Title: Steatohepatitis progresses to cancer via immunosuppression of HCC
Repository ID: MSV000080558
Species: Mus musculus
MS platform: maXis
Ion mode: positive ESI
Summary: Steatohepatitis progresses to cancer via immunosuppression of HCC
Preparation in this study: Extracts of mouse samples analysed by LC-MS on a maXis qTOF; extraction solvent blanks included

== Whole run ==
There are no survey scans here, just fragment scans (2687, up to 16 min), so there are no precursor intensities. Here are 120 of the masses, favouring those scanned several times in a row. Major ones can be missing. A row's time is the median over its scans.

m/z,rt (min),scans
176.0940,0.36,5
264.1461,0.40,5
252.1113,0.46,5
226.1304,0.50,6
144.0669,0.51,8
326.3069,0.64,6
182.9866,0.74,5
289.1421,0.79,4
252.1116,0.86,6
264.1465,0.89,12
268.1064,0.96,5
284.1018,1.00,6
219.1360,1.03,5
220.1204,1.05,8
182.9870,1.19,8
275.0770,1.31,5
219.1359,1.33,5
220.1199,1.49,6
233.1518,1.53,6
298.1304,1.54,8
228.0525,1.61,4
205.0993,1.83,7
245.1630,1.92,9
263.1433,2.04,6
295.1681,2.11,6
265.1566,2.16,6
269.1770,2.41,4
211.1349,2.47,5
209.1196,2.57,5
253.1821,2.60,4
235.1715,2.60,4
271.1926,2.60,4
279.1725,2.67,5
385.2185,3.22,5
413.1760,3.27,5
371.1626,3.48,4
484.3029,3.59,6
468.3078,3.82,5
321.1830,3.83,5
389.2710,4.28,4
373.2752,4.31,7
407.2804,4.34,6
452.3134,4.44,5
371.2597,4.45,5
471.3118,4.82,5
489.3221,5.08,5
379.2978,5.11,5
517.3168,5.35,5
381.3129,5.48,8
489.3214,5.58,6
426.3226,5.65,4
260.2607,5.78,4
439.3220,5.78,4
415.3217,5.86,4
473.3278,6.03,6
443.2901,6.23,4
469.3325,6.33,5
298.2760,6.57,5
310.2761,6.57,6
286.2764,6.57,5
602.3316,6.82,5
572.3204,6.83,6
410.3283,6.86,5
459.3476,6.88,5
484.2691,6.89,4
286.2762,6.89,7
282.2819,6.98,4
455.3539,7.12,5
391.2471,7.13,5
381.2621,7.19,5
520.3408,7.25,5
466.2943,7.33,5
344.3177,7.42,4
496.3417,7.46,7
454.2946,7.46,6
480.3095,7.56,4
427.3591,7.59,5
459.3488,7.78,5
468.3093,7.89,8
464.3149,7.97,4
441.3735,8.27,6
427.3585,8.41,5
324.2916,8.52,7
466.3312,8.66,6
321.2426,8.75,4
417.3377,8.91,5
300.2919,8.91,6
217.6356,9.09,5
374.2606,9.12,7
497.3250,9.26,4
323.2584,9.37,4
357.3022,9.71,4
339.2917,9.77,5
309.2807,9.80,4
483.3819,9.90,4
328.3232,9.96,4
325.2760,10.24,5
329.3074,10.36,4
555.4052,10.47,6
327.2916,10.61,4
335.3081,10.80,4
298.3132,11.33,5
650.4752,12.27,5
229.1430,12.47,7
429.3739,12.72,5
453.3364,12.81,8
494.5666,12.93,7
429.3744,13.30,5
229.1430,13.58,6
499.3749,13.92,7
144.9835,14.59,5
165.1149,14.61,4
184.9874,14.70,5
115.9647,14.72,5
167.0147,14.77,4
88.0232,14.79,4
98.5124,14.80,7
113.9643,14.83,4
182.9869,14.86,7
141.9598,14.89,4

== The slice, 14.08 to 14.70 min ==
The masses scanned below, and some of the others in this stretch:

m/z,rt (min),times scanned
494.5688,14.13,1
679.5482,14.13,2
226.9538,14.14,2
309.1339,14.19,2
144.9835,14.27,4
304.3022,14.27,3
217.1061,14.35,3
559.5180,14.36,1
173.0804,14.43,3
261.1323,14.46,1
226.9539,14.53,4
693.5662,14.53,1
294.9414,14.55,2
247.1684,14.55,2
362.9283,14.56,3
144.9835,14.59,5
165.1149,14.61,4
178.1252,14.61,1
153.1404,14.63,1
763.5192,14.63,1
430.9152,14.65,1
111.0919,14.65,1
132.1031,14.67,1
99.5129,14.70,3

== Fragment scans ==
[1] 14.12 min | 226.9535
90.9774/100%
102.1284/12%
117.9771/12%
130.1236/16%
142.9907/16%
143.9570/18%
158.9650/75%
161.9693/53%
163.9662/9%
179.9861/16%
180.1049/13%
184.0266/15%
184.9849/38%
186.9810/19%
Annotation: Reads as salt cluster ion. This scan alone may not settle the call. (p = 0.74)

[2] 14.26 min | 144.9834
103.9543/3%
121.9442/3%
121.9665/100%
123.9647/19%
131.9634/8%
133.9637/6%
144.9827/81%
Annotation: Tentative composition C5H2N2NaS+. This scan alone may not settle the call. Much of the strong signal is not assigned to this ion.

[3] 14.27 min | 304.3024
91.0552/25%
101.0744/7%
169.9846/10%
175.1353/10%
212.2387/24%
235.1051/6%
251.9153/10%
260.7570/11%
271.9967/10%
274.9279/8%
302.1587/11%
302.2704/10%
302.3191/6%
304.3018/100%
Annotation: [M]+ of C21H38N; a weak lead is Benzododecinium, CCCCCCCCCCCC[N+](C)(C)Cc1ccccc1 or something close to it.

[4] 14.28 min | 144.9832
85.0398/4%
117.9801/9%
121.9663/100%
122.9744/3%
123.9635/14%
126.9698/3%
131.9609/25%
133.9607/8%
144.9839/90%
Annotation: Reads as inorganic or metal-containing ion. (p = 0.80)

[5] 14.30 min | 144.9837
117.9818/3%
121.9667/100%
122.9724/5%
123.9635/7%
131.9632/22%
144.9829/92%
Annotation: Tentative composition C5H2N2NaS+. This scan alone may not settle the call. Much of the strong signal is not assigned to this ion.

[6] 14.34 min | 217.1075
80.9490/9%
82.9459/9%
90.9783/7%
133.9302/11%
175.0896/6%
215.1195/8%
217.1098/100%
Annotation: Reads as inorganic or metal-containing ion. This scan alone may not settle the call. (p = 0.77)

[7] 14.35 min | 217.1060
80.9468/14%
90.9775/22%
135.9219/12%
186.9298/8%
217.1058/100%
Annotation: Reads as inorganic or metal-containing ion. This scan alone may not settle the call. (p = 0.77)

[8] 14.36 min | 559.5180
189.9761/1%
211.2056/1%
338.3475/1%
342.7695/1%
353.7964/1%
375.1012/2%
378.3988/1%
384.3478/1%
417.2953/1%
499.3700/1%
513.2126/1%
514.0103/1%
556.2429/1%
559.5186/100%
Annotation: The ion is C34H68N2NaO2+. Another ion of the same compound would help confirm this.

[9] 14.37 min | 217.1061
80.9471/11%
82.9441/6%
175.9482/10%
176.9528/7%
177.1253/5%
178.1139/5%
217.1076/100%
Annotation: Reads as inorganic or metal-containing ion. This scan alone may not settle the call. (p = 0.77)

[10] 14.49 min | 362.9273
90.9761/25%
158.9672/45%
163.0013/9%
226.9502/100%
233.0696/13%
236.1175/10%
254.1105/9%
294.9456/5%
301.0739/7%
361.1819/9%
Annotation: Reads as salt cluster ion. (p = 0.80)

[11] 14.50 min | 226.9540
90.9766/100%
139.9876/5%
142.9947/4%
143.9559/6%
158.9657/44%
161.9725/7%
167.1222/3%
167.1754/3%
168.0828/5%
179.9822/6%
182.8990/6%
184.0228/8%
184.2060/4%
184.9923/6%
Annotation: Reads as salt cluster ion. This scan alone may not settle the call. (p = 0.95)

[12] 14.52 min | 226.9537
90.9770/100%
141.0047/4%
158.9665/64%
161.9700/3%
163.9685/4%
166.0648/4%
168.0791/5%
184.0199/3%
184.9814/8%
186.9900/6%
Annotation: Reads as salt cluster ion. (p = 0.80)

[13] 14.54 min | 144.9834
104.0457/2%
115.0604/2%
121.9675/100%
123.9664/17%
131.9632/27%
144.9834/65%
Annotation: Tentative composition C5H2N2NaS+. This scan alone may not settle the call. Much of the strong signal is not assigned to this ion.

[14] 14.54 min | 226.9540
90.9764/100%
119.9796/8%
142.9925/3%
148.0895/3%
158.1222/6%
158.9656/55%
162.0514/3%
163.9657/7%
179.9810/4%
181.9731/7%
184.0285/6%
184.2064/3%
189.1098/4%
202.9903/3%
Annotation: Reads as salt cluster ion. (p = 0.97)

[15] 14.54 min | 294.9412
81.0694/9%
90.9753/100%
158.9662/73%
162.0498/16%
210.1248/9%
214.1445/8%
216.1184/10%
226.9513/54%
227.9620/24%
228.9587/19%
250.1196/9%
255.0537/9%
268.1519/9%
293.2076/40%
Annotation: Reads as salt cluster ion. (p = 0.80)

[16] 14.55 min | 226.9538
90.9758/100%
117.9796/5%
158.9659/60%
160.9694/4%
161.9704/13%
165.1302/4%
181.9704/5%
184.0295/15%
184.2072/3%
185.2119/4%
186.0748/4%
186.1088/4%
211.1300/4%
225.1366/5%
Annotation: Reads as salt cluster ion. (p = 0.80)

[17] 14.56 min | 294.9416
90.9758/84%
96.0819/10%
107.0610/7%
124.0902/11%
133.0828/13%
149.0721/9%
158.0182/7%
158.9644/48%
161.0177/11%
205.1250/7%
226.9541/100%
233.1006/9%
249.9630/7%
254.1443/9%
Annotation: Reads as salt cluster ion. (p = 0.80)

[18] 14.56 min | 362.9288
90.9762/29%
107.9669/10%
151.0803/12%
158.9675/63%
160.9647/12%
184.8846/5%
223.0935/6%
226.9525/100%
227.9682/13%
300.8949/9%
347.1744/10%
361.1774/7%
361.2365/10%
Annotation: Reads as salt cluster ion. (p = 0.80)

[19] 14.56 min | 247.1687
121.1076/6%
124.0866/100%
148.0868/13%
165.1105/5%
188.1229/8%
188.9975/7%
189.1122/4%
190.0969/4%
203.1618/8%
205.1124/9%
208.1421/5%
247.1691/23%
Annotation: Tentative composition C12H19N6+. (p = 0.74).
Peaks: 247.1691: C12H19N6+ (precursor); 148.0868: C8H10N3+ (C4H9N3 lost); 124.0866: C6H10N3+

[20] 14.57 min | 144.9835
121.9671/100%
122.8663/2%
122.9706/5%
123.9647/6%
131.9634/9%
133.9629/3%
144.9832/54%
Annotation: Tentative composition C5H2N2NaS+. This scan alone may not settle the call. Much of the strong signal is not assigned to this ion.

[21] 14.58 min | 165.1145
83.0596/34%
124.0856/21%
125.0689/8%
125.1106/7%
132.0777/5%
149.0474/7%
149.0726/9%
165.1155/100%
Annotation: Tentative composition C8H13N4+. This scan alone may not settle the call.

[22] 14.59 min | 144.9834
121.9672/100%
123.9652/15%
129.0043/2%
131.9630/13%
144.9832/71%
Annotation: Tentative composition C5H2N2NaS+. This scan alone may not settle the call. Much of the strong signal is not assigned to this ion.

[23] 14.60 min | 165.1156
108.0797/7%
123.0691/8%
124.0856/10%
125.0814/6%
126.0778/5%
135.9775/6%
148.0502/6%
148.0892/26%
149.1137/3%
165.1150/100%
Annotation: Precursor loses NH3 to 148.0892, C3H6 to 123.0691.

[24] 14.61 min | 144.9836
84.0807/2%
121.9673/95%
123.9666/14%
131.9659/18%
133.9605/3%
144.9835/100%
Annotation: Tentative composition C5H2N2NaS+. This scan alone may not settle the call. Much of the strong signal is not assigned to this ion.

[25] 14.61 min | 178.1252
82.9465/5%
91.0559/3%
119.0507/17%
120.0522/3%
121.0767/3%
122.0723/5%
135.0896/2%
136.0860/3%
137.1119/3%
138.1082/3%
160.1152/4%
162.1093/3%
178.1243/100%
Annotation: Precursor loses H2O to 160.1152, C3H9N to 119.0507.

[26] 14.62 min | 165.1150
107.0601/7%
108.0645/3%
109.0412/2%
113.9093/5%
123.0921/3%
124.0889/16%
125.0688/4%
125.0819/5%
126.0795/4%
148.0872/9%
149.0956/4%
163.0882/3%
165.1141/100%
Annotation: Tentative composition C8H13N4+. This scan alone may not settle the call.

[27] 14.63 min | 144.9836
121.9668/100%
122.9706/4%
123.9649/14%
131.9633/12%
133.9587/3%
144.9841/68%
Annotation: Tentative composition C5H2N2NaS+. This scan alone may not settle the call. Much of the strong signal is not assigned to this ion.

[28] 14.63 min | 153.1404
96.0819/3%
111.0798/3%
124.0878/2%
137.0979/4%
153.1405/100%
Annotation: Tentative composition C9H17N2+. This scan alone may not settle the call.

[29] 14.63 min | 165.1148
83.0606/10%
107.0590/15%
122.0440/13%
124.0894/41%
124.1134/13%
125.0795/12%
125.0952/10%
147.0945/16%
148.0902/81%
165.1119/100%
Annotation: Small ions: 124.1134 C8H14N+, 83.0606 C4H7N2+.

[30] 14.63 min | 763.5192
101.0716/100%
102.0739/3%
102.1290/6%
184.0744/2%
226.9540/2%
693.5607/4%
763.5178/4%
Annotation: Small ions: 102.1290 C6H16N+, 101.0716 C4H9N2O+.

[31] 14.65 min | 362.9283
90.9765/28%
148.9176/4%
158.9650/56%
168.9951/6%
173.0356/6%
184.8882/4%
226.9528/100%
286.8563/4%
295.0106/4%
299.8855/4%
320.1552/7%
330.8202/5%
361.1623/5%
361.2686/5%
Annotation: Reads as salt cluster ion. (p = 0.80)

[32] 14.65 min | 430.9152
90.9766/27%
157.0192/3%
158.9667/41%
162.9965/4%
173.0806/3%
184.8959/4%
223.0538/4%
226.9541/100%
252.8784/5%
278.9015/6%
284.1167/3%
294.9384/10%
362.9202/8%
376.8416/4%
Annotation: Reads as salt cluster ion. (p = 0.80)

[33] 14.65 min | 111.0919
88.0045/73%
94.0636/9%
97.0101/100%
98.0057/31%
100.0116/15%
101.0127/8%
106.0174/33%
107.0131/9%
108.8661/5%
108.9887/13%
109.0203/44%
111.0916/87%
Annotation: Tentative composition C6H11N2+. This scan alone may not settle the call. Much of the strong signal is not assigned to this ion.

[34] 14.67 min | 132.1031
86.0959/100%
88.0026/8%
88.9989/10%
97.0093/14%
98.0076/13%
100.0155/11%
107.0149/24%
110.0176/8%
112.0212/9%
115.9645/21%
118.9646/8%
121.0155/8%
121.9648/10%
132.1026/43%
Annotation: The ion is C6H14NO2+. This scan alone may not settle the call.

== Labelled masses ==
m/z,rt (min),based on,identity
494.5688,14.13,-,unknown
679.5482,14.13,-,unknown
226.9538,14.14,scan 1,probably a salt cluster ion
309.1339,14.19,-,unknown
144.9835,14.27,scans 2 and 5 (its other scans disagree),tentatively C5H2N2NaS+ (the spectrum may be mixed)
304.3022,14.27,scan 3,"tentatively Benzododecinium or an isomer, C21H38N [M]+, usually a lab contaminant"
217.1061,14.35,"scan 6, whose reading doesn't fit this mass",unknown
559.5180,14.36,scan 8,probably C34H68N2NaO2+
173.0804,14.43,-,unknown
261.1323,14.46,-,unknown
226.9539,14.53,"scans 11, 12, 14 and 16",probably a salt cluster ion
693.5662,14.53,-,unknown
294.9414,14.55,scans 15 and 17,probably a salt cluster ion
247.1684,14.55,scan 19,tentatively C12H19N6+
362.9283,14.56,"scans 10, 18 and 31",probably a salt cluster ion
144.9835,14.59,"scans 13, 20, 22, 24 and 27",tentatively C5H2N2NaS+ (the spectrum may be mixed)
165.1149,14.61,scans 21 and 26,tentatively C8H13N4+
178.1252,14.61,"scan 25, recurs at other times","unknown (perhaps background, or a peak's tail)"
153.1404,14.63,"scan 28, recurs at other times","tentatively C9H17N2+ (perhaps background, or a peak's tail)"
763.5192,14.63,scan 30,unknown
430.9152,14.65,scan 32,probably a salt cluster ion
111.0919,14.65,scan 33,tentatively C6H11N2+ (the spectrum may be mixed)
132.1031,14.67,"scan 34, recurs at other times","probably C6H14NO2+ (perhaps background, or a peak's tail)"
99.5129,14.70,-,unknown